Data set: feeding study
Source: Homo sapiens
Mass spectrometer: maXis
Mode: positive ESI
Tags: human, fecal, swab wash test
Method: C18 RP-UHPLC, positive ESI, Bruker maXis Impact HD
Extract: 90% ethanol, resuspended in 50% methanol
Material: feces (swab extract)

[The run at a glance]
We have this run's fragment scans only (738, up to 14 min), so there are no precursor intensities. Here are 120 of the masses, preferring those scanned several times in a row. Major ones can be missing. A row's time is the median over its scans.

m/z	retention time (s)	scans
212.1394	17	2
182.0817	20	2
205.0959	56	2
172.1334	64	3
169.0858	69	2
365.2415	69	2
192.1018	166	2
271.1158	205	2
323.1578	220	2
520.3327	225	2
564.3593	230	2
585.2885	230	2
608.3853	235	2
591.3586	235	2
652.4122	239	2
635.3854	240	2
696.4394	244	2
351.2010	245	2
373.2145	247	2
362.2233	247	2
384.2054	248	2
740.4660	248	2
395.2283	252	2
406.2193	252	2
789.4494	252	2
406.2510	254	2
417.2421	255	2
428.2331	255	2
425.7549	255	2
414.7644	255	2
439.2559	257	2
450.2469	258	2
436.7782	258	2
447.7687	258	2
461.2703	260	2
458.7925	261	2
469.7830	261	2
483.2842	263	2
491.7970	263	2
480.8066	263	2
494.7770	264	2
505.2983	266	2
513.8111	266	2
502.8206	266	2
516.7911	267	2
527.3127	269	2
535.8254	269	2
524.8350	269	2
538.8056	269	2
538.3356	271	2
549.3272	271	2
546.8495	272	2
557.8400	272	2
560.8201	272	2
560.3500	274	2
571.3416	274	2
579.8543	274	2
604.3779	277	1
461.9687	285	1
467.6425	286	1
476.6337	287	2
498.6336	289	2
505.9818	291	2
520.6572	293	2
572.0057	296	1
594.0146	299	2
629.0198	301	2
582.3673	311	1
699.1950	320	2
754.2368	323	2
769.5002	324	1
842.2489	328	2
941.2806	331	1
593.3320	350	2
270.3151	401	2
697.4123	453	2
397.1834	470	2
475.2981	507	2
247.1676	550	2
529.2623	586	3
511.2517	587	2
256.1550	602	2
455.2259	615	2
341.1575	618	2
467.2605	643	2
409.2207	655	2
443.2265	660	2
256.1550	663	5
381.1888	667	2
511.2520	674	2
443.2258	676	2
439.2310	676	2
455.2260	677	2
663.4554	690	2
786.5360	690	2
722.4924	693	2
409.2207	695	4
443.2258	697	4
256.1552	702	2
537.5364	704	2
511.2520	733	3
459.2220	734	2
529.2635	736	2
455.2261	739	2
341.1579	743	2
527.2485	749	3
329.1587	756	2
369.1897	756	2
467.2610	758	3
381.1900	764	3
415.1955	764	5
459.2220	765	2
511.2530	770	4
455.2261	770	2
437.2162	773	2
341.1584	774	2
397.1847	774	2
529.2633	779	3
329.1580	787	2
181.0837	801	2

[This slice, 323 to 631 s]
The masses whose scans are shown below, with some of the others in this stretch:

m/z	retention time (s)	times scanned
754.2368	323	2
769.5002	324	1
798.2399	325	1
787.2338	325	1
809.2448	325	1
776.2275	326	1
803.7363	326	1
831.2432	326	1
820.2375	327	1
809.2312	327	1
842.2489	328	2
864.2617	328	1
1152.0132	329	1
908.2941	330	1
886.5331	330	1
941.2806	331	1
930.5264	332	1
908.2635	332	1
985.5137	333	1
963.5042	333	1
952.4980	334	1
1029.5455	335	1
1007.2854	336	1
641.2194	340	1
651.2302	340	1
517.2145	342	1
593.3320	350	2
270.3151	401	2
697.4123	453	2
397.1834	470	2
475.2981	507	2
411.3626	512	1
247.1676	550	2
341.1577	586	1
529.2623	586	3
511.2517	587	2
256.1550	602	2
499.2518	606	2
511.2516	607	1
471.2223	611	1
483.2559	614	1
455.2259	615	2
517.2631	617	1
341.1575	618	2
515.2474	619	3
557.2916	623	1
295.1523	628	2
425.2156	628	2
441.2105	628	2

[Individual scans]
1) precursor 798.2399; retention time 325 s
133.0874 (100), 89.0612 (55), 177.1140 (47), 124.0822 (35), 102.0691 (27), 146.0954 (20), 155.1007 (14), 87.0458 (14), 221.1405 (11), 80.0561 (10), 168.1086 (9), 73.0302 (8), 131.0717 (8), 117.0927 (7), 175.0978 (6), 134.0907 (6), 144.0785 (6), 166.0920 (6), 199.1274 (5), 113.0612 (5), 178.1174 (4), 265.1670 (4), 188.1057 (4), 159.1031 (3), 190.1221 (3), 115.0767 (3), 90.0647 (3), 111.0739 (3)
Fragments with one fitting formula: 117.0927 C6H13O2+, 89.0612 C4H9O2+, 87.0458 C4H7O2+, 73.0302 C3H5O2+. Possible markers: 89.0612 (polyethylene glycol unit).

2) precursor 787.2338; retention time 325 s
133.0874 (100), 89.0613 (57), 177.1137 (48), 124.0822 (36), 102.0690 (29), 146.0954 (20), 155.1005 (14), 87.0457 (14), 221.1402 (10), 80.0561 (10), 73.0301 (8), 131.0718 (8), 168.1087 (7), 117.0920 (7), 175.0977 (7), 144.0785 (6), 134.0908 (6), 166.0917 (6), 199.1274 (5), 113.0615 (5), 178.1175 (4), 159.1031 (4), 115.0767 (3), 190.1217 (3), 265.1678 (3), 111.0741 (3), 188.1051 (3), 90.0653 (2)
Fragments with one fitting formula: 89.0613 C4H9O2+, 87.0457 C4H7O2+, 73.0301 C3H5O2+. Possible markers: 89.0613 (polyethylene glycol unit).

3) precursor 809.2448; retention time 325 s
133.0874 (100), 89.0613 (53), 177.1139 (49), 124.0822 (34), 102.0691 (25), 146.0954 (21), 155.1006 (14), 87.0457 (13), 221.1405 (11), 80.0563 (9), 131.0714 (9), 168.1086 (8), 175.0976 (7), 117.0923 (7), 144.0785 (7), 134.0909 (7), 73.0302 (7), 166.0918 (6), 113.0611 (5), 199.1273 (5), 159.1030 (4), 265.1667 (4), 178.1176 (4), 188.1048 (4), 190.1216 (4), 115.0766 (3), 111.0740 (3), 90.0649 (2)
Fragments with one fitting formula: 89.0613 C4H9O2+, 87.0457 C4H7O2+, 73.0302 C3H5O2+. Possible markers: 89.0613 (polyethylene glycol unit).

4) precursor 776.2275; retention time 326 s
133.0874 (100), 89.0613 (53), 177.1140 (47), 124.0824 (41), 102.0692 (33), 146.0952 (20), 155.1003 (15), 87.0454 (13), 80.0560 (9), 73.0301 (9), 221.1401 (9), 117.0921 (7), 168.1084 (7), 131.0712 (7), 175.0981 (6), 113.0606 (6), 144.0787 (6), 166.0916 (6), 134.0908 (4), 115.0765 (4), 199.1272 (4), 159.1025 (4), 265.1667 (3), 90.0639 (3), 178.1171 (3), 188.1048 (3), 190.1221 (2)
Fragments with one fitting formula: 89.0613 C4H9O2+, 87.0454 C4H7O2+, 73.0301 C3H5O2+. Possible markers: 89.0613 (polyethylene glycol unit).

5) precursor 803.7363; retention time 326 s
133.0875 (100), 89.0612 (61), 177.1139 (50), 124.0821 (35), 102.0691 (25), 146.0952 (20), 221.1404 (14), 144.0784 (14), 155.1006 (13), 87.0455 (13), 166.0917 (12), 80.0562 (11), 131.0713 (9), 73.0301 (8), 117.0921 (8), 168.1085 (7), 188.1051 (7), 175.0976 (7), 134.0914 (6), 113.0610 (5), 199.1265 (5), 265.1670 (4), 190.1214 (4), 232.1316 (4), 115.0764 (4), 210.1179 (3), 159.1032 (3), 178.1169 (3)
Fragments with one fitting formula: 89.0612 C4H9O2+, 87.0455 C4H7O2+, 73.0301 C3H5O2+. Possible markers: 89.0612 (polyethylene glycol unit).

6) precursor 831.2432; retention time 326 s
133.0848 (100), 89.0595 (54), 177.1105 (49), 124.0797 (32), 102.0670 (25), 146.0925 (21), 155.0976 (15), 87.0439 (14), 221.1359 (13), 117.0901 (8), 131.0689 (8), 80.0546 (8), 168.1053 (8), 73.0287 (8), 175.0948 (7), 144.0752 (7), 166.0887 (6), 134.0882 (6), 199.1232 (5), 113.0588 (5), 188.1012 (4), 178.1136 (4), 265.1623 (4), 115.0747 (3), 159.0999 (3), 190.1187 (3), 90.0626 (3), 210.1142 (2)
Fragments with one fitting formula: 89.0595 C4H9O2+, 87.0439 C4H7O2+, 73.0287 C3H5O2+. Possible markers: 89.0595 (polyethylene glycol unit).

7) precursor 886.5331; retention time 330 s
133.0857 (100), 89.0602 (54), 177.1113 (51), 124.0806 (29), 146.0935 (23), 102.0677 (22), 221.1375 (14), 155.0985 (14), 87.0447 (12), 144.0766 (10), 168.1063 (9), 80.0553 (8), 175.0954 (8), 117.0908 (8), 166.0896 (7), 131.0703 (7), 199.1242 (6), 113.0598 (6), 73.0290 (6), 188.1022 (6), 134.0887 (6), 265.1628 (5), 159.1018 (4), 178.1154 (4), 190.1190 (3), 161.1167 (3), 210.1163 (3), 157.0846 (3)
Fragments with one fitting formula: 89.0602 C4H9O2+, 87.0447 C4H7O2+, 73.0290 C3H5O2+. Possible markers: 89.0602 (polyethylene glycol unit).

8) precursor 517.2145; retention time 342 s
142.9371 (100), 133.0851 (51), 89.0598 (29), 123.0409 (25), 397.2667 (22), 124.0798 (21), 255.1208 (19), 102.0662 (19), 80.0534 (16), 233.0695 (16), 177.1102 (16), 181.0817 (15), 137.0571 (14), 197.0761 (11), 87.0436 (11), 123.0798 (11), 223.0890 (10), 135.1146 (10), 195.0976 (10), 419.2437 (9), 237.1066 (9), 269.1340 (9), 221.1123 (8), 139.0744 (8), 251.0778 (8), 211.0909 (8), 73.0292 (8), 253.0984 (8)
Fragments with one fitting formula: 89.0598 C4H9O2+, 87.0436 C4H7O2+, 73.0292 C3H5O2+. Possible markers: 89.0598 (polyethylene glycol unit).

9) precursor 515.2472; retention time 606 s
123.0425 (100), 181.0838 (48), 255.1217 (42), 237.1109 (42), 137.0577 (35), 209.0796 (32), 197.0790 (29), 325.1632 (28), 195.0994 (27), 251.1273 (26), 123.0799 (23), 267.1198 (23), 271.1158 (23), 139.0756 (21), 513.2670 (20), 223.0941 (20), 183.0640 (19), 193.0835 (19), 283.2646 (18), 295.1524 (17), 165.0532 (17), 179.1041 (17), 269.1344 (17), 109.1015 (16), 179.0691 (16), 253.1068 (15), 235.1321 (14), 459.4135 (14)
Best ion formula, uncertain: C21H35N6O9+. This spectrum alone may not be enough to confirm it.
Peak formulas, by exact mass:
109.1015: C8H13+
123.0799: C8H11O+
139.0756: C8H11O2+

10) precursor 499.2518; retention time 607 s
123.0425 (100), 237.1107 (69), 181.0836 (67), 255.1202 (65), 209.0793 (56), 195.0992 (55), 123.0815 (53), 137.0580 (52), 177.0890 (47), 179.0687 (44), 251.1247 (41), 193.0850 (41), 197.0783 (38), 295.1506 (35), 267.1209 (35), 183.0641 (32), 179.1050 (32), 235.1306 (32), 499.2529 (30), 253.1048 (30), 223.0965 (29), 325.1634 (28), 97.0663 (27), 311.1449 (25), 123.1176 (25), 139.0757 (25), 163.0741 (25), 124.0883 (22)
Candidate ion formulas, none certain: C23H40NaO10+ 0.12. Fragments with one fitting formula: 123.1176 C9H15+.

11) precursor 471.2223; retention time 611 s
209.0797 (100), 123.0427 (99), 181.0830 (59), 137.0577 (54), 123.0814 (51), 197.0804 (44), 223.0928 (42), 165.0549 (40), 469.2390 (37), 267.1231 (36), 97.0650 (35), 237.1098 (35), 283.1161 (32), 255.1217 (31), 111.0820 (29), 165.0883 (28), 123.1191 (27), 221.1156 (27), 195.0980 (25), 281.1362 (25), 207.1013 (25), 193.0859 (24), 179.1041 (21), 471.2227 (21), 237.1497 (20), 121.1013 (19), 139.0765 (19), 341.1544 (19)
Best ion formula, uncertain: C21H36NaO10+. A better scan would help confirm this.
Peak formulas, by exact mass:
97.0650: C6H9O+
111.0820: C7H11O+
121.1013: C9H13+
123.0814: C8H11O+
137.0577: C6H10NaO2+
139.0765: C8H11O2+
165.0549: C9H9O3+
165.0883: C8H14NaO2+
179.1041: C9H16NaO2+
181.0830: C8H14NaO3+
195.0980: C9H16NaO3+
223.0928: C10H16NaO4+
237.1098: C11H18NaO4+
237.1497: C14H21O3+
471.2227: C21H36NaO10+ (precursor)

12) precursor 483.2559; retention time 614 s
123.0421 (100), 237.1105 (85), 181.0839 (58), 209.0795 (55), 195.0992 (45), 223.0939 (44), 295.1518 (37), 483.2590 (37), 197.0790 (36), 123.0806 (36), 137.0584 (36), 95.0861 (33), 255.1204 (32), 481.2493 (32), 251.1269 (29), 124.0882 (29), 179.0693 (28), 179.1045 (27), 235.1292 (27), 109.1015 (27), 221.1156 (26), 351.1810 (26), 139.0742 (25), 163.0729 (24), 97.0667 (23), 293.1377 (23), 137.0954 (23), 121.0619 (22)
Fragments with one fitting formula: 97.0667 C6H9O+, 95.0861 C7H11+.

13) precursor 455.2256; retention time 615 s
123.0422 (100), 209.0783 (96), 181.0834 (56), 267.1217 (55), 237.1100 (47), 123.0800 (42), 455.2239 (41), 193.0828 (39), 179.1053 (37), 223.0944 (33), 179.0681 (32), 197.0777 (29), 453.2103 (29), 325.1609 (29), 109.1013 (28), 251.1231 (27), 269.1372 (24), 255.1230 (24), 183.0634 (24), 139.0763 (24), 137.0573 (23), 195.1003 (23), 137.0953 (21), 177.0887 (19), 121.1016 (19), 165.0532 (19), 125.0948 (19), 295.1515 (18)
Likely formula C21H36O9 ([M+Na]+, ion C21H36NaO9+).
Peak formulas, by exact mass:
109.1013: C8H13+
121.1016: C9H13+
123.0422: C5H8NaO2+
137.0573: C6H10NaO2+
139.0763: C8H11O2+
165.0532: C7H10NaO3+
177.0887: C9H14NaO2+
179.0681: C8H12NaO3+
181.0834: C8H14NaO3+
183.0634: C7H12NaO4+
193.0828: C9H14NaO3+
197.0777: C8H14NaO4+
209.0783: C9H14NaO4+
223.0944: C10H16NaO4+
237.1100: C11H18NaO4+
295.1515: C14H24NaO5+ (loss of C7H12O4)
325.1609: C15H26NaO6+ (loss of C6H10O3)
455.2239: C21H36NaO9+ (precursor)

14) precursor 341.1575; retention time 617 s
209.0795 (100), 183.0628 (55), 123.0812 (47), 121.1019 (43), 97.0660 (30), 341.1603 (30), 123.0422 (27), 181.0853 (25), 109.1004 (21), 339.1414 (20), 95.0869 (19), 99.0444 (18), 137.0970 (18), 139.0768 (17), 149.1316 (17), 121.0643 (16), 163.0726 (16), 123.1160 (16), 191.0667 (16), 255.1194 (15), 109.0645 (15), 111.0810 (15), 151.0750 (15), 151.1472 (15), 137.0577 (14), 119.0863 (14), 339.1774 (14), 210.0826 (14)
Best ion formula, uncertain: C17H25O7+. A better scan would help confirm this.
Peak formulas, by exact mass:
95.0869: C7H11+
97.0660: C6H9O+
99.0444: C5H7O2+
109.0645: C7H9O+
109.1004: C8H13+
111.0810: C7H11O+
119.0863: C9H11+
121.0643: C8H9O+
121.1019: C9H13+
123.0812: C8H11O+
123.1160: C9H15+
137.0970: C9H13O+
139.0768: C8H11O2+
149.1316: C11H17+ (loss of C6H8O7)
151.0750: C9H11O2+ (loss of C8H14O5)
151.1472: C11H19+ (loss of C6H6O7)
181.0853: C10H13O3+ (loss of C7H12O4)
209.0795: C11H13O4+ (loss of C6H12O3)
341.1603: C17H25O7+ (precursor)

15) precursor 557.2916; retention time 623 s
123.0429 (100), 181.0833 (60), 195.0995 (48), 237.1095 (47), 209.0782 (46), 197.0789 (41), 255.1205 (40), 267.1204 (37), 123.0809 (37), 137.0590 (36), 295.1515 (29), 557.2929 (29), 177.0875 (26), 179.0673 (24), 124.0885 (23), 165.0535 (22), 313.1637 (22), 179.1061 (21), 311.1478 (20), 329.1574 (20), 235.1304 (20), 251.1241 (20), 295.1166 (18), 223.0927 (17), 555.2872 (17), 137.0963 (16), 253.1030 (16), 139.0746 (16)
Candidate ion formulas, none certain: C26H46NaO11+ 0.11.

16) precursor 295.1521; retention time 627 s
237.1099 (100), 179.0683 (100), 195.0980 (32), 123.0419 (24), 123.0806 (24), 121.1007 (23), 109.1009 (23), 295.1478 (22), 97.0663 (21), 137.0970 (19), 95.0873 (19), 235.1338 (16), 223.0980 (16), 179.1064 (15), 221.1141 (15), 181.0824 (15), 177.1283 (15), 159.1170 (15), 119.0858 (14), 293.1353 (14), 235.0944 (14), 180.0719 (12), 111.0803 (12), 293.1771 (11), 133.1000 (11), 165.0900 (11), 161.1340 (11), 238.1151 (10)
Best ion formula, uncertain: C14H24NaO5+. A better scan would help confirm this.
Peak formulas, by exact mass:
95.0873: C7H11+
97.0663: C6H9O+ (loss of C8H15NaO4)
109.1009: C8H13+ (loss of C6H11NaO5)
111.0803: C7H11O+ (loss of C7H13NaO4)
119.0858: C9H11+
123.0419: C5H8NaO2+ (loss of C9H16O3)
123.0806: C8H11O+ (loss of C6H13NaO4)
137.0970: C9H13O+ (loss of C5H11NaO4)
159.1170: C12H15+
161.1340: C12H17+
177.1283: C12H17O+
179.0683: C8H12NaO3+ (loss of C6H12O2)
181.0824: C8H14NaO3+ (loss of C6H10O2)
195.0980: C9H16NaO3+ (loss of C5H8O2)
221.1141: C11H18NaO3+ (loss of C3H6O2)
235.0944: C11H16NaO4+ (loss of C3H8O)
235.1338: C14H19O3+
237.1099: C11H18NaO4+ (loss of C3H6O)

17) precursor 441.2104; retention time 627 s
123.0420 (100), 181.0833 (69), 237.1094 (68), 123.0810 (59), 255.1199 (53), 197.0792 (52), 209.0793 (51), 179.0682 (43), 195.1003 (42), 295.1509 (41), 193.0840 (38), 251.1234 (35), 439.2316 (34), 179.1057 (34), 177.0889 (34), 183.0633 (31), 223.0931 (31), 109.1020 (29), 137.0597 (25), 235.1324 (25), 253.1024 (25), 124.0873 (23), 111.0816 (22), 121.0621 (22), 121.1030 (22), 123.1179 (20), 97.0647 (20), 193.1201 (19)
Likely formula C20H34O9 ([M+Na]+, ion C20H34NaO9+). A better scan would help confirm this.
Peak formulas, by exact mass:
97.0647: C6H9O+
109.1020: C8H13+
111.0816: C7H11O+
121.0621: C6H10NaO+
121.1030: C9H13+
123.0420: C5H8NaO2+
123.0810: C8H11O+
123.1179: C9H15+
137.0597: C8H9O2+
177.0889: C9H14NaO2+
179.0682: C8H12NaO3+
181.0833: C8H14NaO3+
183.0633: C7H12NaO4+
193.0840: C9H14NaO3+
193.1201: C10H18NaO2+
197.0792: C8H14NaO4+
223.0931: C10H16NaO4+
237.1094: C11H18NaO4+
251.1234: C12H20NaO4+ (loss of C8H14O5)
255.1199: C11H20NaO5+ (loss of C9H14O4)
295.1509: C14H24NaO5+ (loss of C6H10O4)

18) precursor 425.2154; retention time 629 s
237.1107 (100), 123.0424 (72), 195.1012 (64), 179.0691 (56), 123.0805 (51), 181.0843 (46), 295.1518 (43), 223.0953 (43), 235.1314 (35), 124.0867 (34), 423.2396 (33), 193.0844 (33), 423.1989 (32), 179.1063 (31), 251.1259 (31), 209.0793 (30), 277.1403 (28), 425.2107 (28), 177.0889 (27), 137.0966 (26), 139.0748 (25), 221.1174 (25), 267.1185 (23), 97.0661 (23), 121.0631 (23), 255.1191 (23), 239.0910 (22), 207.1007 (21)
Likely formula C20H34O8 ([M+Na]+, ion C20H34NaO8+).
Peak formulas, by exact mass:
97.0661: C6H9O+
121.0631: C6H10NaO+
123.0424: C5H8NaO2+
123.0805: C8H11O+
137.0966: C9H13O+
177.0889: C9H14NaO2+
181.0843: C8H14NaO3+
255.1191: C11H20NaO5+ (loss of C9H14O3)
267.1185: C12H20NaO5+ (loss of C8H14O3)
277.1403: C14H22NaO4+ (loss of C6H12O4)

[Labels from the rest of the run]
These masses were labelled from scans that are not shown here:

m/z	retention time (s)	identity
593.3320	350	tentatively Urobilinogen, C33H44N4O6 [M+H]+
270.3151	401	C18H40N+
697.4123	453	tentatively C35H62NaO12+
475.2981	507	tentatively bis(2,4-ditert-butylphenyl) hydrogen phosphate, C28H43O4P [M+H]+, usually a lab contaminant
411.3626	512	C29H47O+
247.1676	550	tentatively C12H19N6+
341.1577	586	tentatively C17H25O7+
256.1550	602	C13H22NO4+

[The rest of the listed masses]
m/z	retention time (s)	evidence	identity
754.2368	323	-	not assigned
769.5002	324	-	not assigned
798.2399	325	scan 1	not assigned
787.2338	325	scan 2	not assigned
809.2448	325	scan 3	not assigned
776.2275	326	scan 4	not assigned
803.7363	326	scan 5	not assigned
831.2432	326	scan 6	not assigned
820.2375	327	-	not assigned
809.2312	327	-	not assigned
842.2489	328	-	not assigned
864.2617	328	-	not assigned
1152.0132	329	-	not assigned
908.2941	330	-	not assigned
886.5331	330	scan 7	not assigned
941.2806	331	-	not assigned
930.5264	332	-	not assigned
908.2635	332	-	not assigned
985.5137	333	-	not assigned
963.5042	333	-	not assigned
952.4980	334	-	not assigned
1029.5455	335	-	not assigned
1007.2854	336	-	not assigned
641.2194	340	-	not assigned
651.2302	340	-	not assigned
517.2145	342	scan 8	not assigned
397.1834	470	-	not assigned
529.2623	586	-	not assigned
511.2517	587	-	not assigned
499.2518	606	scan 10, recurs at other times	not assigned (perhaps background, or a peak's tail)
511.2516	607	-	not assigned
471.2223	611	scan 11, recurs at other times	tentatively C21H36NaO10+ (perhaps background, or a peak's tail)
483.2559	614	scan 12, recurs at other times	not assigned (perhaps background, or a peak's tail)
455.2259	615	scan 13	probably C21H36O9 [M+Na]+
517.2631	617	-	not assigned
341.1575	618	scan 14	tentatively C17H25O7+
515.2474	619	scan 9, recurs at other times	tentatively C21H35N6O9+ (perhaps background, or a peak's tail)
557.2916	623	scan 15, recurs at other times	not assigned (perhaps background, or a peak's tail)
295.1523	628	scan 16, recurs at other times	tentatively C14H24NaO5+ (perhaps background, or a peak's tail)
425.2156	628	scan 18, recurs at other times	probably C20H34O8 [M+Na]+ (perhaps background, or a peak's tail)
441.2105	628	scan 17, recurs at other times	probably C20H34O9 [M+Na]+ (perhaps background, or a peak's tail)